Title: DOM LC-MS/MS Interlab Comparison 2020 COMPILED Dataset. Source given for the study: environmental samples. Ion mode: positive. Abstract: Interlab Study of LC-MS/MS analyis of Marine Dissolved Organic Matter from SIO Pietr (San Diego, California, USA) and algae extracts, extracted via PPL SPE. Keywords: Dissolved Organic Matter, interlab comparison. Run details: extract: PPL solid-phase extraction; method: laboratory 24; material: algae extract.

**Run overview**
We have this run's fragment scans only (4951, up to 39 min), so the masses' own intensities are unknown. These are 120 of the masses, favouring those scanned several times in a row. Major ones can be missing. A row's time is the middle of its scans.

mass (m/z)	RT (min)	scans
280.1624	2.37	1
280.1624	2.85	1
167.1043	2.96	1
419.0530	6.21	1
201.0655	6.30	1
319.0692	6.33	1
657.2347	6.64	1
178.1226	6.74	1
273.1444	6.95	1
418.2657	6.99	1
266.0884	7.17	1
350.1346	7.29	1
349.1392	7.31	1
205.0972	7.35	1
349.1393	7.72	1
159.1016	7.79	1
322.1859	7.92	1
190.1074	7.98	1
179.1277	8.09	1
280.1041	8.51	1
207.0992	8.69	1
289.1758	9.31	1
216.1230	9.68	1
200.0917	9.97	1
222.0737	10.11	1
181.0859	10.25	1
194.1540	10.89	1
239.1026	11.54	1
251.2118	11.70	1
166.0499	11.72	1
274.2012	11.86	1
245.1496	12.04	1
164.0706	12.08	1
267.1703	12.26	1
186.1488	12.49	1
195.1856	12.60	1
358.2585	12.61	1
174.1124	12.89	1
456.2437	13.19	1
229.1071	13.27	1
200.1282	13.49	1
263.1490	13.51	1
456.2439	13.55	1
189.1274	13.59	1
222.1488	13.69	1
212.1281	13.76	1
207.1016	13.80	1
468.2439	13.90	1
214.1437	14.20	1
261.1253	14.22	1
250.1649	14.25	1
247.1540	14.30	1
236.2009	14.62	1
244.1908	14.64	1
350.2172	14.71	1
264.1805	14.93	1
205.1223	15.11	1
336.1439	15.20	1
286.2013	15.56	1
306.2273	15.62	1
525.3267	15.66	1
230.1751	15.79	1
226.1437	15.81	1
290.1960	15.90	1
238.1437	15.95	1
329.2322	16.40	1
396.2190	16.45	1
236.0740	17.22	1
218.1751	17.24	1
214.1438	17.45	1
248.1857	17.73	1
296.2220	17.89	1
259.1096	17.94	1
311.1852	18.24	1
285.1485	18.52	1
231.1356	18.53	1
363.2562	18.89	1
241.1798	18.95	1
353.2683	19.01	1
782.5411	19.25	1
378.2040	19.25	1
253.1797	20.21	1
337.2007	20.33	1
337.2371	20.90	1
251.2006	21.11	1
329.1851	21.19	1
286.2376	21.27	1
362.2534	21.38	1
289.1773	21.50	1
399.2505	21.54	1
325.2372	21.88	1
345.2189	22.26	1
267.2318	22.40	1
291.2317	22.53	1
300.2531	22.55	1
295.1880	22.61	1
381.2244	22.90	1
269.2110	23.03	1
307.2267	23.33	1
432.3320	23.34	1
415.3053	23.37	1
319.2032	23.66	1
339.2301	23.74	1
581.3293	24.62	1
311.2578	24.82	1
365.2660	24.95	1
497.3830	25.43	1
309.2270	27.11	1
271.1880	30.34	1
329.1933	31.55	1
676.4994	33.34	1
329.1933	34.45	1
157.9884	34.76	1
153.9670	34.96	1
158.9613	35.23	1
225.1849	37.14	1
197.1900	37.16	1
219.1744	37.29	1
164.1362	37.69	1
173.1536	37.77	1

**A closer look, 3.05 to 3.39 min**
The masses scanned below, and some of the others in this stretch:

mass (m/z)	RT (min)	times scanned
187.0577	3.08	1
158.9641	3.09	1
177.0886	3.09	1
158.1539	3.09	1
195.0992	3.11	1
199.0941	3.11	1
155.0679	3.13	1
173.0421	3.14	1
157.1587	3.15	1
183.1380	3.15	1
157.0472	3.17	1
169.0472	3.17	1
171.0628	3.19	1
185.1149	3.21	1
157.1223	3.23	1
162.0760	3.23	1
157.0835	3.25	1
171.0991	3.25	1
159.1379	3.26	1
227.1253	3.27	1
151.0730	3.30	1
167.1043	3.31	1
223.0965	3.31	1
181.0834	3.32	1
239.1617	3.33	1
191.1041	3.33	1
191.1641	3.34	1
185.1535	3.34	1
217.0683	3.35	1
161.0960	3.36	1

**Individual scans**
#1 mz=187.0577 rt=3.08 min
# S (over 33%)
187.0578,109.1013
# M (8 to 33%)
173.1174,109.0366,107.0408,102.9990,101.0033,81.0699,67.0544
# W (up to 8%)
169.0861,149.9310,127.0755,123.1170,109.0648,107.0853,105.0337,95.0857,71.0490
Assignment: Ion formula probably C6H12NaO5+. Another ion of the same compound would help confirm this.

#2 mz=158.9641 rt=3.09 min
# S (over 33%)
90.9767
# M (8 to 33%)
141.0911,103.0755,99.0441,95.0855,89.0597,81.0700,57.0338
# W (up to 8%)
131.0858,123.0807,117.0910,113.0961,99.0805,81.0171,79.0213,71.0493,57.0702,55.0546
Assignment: Unassigned.

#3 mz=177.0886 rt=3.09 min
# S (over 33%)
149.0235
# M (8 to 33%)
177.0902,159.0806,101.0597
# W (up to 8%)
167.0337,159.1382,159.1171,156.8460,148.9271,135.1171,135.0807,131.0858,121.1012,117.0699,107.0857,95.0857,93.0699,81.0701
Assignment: The ion is C9H14NaO2+. Another ion of the same compound would help confirm this. Much of the strong signal is not assigned to this ion.

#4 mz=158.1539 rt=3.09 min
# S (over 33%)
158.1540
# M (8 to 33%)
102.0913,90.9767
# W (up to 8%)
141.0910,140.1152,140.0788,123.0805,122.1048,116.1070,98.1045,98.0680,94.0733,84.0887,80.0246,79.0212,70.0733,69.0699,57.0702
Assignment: Ion formula probably C9H20NO+.

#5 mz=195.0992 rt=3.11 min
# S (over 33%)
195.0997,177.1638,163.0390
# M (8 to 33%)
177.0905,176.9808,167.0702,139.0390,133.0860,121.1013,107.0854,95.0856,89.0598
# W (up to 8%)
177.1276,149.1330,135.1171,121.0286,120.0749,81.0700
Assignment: Fragments with one fitting formula: 133.0860 C6H13O3+, 95.0856 C7H11+, 89.0598 C4H9O2+, 81.0700 C6H9+.

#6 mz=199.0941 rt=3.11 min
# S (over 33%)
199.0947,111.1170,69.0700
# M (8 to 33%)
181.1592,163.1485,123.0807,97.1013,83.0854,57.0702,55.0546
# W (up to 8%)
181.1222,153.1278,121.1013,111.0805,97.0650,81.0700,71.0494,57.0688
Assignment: Ion formula probably C8H16NaO4+.
Assigned peaks: 199.0947 = C8H16NaO4+ (precursor); 123.0807 = C8H11O+; 111.0805 = C7H11O+; 97.1013 = C7H13+ (CH3NaO4 lost); 97.0650 = C6H9O+; 83.0854 = C6H11+ (C2H5NaO4 lost); 81.0700 = C6H9+; 71.0494 = C4H7O+ (C4H9NaO3 lost); 69.0700 = C5H9+ (C3H7NaO4 lost); 57.0702 = C4H9+ (C4H7NaO4 lost); 55.0546 = C4H7+ (C4H9NaO4 lost)

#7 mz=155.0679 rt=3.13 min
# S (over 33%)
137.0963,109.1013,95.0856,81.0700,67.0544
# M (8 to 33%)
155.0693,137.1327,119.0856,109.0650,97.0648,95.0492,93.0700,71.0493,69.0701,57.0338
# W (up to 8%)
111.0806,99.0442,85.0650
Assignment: Ion formula probably C6H12NaO3+. Much of the strong signal is not assigned to this ion.

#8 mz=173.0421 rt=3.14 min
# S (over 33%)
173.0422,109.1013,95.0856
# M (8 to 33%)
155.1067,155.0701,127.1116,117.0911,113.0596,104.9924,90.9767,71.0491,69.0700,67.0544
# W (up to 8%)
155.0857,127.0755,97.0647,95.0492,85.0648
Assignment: Fragments with one fitting formula: 71.0491 C4H7O+.

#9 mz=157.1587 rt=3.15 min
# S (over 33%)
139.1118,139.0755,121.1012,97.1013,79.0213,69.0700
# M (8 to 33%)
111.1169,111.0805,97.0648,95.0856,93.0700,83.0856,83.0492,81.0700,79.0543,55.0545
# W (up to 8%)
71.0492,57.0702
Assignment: Ion C10H21O+, likely [M+H]+ of C10H20O; structure open. Much of the strong signal is not assigned to this ion.

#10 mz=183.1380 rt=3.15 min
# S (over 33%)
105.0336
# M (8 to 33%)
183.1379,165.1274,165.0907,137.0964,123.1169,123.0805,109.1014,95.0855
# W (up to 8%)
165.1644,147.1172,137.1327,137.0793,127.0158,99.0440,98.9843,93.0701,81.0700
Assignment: Ion C11H19O2+, likely [M+H]+ of C11H18O2; structure open.

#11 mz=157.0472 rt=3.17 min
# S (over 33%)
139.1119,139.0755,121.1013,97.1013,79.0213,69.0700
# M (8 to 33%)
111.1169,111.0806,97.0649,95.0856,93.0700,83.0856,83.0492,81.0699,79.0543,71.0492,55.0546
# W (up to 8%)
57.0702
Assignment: Ion formula probably C5H10NaO4+. Much of the strong signal is not assigned to this ion.

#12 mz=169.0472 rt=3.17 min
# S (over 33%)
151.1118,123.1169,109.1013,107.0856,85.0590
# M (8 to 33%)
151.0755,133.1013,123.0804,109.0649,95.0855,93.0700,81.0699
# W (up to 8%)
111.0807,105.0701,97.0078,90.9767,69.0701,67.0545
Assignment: Ion formula probably C6H10NaO4+. This scan alone may not settle the call. Much of the strong signal is not assigned to this ion.

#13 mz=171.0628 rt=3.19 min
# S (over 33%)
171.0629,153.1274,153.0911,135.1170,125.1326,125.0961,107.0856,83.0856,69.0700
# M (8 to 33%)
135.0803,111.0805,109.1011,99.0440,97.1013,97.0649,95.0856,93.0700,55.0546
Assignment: Ion C6H12NaO4+, likely [M+Na]+ of C6H12O4; structure open. Much of the strong signal is not assigned to this ion.

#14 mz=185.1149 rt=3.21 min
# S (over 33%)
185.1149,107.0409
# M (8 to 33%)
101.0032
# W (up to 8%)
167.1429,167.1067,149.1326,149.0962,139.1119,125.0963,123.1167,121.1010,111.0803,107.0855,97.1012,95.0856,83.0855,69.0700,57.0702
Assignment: Ion formula probably C8H18NaO3+.

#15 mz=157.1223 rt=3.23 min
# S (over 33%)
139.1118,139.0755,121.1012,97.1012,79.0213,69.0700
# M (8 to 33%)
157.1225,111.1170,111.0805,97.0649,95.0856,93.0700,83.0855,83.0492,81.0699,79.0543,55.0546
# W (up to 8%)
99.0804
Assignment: Ion C9H17O2+, likely [M+H]+ of C9H16O2; structure open.
Chance of each structure for C9H16O2 [M+H]+: Delta-nonalactone, CCCCC1CCCC(=O)O1 (0.10); not listed (0.90)
Assigned peaks: 157.1225 = C9H17O2+ (precursor); 139.1118 = C9H15O+ (H2O lost); 111.1170 = C8H15+ (CH2O2 lost); 111.0805 = C7H11O+ (C2H6O lost); 99.0804 = C6H11O+ (C3H6O lost); 97.1012 = C7H13+ (C2H4O2 lost); 97.0649 = C6H9O+ (C3H8O lost); 95.0856 = C7H11+ (C2H6O2 lost); 93.0700 = C7H9+; 83.0855 = C6H11+ (C3H6O2 lost); 83.0492 = C5H7O+ (C4H10O lost); 81.0699 = C6H9+ (C3H8O2 lost); 79.0543 = C6H7+; 69.0700 = C5H9+ (C4H8O2 lost); 55.0546 = C4H7+ (C5H10O2 lost)

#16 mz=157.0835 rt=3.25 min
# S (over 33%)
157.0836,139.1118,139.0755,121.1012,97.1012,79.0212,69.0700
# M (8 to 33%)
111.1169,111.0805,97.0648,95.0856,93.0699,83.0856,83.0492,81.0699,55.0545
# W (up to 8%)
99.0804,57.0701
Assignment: Ion C6H14NaO3+, likely [M+Na]+ of C6H14O3; structure open. Much of the strong signal is not assigned to this ion.

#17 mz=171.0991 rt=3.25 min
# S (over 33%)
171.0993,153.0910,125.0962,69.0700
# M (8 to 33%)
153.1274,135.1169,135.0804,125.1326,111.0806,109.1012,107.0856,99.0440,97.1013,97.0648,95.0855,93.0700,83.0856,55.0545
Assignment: Fragments with one fitting formula: 99.0440 C5H7O2+, 97.0648 C6H9O+.

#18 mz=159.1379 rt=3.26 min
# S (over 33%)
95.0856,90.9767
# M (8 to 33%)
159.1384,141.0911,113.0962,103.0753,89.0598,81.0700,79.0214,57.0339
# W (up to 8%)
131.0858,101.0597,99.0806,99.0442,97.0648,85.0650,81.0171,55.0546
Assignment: Ion C9H19O2+, likely [M+H]+ of C9H18O2; structure open.

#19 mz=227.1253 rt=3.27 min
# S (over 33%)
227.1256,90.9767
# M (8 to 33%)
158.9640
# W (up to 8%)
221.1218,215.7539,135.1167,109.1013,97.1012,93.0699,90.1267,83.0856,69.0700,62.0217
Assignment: The ion is C10H20NaO4+. Another ion of the same compound would help confirm this.

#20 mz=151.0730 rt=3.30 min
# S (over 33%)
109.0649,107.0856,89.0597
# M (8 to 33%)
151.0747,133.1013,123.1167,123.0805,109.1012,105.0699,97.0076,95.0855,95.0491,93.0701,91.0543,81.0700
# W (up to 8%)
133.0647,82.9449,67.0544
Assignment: Ion C9H11O2+, likely [M+H]+ of C9H10O2; structure open.
Assigned peaks: 151.0747 = C9H11O2+ (precursor); 133.0647 = C9H9O+ (H2O lost); 123.0805 = C8H11O+ (CO lost); 109.0649 = C7H9O+ (C2H2O lost); 107.0856 = C8H11+ (CO2 lost); 105.0699 = C8H9+ (CH2O2 lost); 95.0855 = C7H11+ (C2O2 lost); 95.0491 = C6H7O+ (C3H4O lost); 93.0701 = C7H9+ (C2H2O2 lost); 91.0543 = C7H7+ (C2H4O2 lost); 81.0700 = C6H9+ (C3H2O2 lost); 67.0544 = C5H7+ (C4H4O2 lost)

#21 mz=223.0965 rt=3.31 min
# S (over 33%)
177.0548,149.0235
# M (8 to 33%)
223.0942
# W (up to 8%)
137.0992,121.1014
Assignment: Tentatively Diethyl phthalate, CCOC(=O)c1ccccc1C(=O)OCC (C12H14O4, [M+H]+).
Chance of each structure for C12H14O4 [M+H]+: Diethyl phthalate, CCOC(=O)c1ccccc1C(=O)OCC (0.68); not listed (0.32)
Assigned peaks: 223.0942 = C12H15O4+ (precursor); 177.0548 = C10H9O3+ (C2H6O lost); 149.0235 = C8H5O3+ (C4H10O lost)

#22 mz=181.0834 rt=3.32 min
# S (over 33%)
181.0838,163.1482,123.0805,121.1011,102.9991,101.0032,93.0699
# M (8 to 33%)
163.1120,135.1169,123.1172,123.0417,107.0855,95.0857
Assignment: Ion formula probably C8H14NaO3+. Another ion of the same compound would help confirm this.

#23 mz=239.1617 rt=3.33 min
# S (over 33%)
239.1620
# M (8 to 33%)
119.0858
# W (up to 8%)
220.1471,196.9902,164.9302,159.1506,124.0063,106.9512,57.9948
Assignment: Ion formula probably C12H24NaO3+. Another ion of the same compound would help confirm this.

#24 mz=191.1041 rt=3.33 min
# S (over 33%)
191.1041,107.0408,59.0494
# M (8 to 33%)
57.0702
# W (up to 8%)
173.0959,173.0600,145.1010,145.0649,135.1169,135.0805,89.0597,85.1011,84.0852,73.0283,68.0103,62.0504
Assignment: Ion formula probably C10H16NaO2+. This scan alone may not settle the call. Much of the strong signal is not assigned to this ion.

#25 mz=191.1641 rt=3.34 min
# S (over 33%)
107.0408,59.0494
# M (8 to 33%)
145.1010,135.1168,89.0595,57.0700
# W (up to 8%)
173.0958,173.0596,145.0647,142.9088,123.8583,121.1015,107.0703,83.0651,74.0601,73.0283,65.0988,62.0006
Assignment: Ion formula probably C10H23O3+.

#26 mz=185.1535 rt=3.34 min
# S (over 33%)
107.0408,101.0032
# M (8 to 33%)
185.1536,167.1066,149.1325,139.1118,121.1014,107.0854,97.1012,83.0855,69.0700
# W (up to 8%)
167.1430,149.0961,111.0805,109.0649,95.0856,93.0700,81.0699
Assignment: Ion C11H21O2+, likely [M+H]+ of C11H20O2; structure open.

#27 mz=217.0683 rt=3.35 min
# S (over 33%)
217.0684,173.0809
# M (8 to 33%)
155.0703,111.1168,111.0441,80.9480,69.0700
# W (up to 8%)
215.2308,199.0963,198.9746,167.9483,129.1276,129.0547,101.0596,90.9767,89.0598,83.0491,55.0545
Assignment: Ion formula probably C7H14NaO6+. Another ion of the same compound would help confirm this.

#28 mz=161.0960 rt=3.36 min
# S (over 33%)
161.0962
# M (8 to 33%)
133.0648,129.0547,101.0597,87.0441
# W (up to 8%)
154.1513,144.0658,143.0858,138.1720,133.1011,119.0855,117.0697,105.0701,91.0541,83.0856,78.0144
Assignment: The ion is C11H13O+. This scan alone may not settle the call.

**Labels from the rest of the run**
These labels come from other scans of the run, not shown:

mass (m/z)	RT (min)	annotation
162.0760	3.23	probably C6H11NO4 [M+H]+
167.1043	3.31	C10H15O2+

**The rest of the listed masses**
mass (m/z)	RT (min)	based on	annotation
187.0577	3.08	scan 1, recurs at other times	tentatively C6H12NaO5+ (perhaps background, or a peak's tail)
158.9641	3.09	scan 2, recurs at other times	unassigned (perhaps background, or a peak's tail)
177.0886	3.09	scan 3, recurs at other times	probably C9H14NaO2+ (the spectrum may be mixed) (perhaps background, or a peak's tail)
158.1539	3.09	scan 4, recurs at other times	tentatively C9H20NO+ (perhaps background, or a peak's tail)
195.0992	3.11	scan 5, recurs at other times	unassigned (perhaps background, or a peak's tail)
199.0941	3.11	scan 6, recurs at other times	tentatively C8H16NaO4+ (perhaps background, or a peak's tail)
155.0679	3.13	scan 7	tentatively C6H12NaO3+ (the spectrum may be mixed)
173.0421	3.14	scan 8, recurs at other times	unassigned (perhaps background, or a peak's tail)
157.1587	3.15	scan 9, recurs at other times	probably C10H20O [M+H]+ (the spectrum may be mixed) (perhaps background, or a peak's tail)
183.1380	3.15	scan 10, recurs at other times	probably C11H18O2 [M+H]+ (perhaps background, or a peak's tail)
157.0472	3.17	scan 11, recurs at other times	tentatively C5H10NaO4+ (the spectrum may be mixed) (perhaps background, or a peak's tail)
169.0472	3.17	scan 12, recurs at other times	tentatively C6H10NaO4+ (the spectrum may be mixed) (perhaps background, or a peak's tail)
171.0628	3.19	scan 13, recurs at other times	probably C6H12O4 [M+Na]+ (the spectrum may be mixed) (perhaps background, or a peak's tail)
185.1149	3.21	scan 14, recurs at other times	tentatively C8H18NaO3+ (perhaps background, or a peak's tail)
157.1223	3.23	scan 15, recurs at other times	probably C9H16O2 [M+H]+ (perhaps background, or a peak's tail)
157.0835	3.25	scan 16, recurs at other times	probably C6H14O3 [M+Na]+ (the spectrum may be mixed) (perhaps background, or a peak's tail)
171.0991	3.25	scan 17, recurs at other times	unassigned (perhaps background, or a peak's tail)
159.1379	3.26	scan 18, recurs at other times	probably C9H18O2 [M+H]+ (perhaps background, or a peak's tail)
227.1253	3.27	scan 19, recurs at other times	probably C10H20NaO4+ (perhaps background, or a peak's tail)
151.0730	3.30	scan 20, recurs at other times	probably C9H10O2 [M+H]+ (perhaps background, or a peak's tail)
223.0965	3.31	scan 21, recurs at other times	tentatively Diethyl phthalate, C12H14O4 [M+H]+, usually a lab contaminant (perhaps background, or a peak's tail)
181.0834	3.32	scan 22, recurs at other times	tentatively C8H14NaO3+ (perhaps background, or a peak's tail)
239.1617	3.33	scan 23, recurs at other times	tentatively C12H24NaO3+ (perhaps background, or a peak's tail)
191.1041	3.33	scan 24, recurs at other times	tentatively C10H16NaO2+ (the spectrum may be mixed) (perhaps background, or a peak's tail)
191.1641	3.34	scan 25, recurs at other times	tentatively C10H23O3+ (perhaps background, or a peak's tail)
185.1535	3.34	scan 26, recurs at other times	probably C11H20O2 [M+H]+ (perhaps background, or a peak's tail)
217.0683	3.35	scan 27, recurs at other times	tentatively C7H14NaO6+ (perhaps background, or a peak's tail)
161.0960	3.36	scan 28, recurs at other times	probably C11H13O+ (perhaps background, or a peak's tail)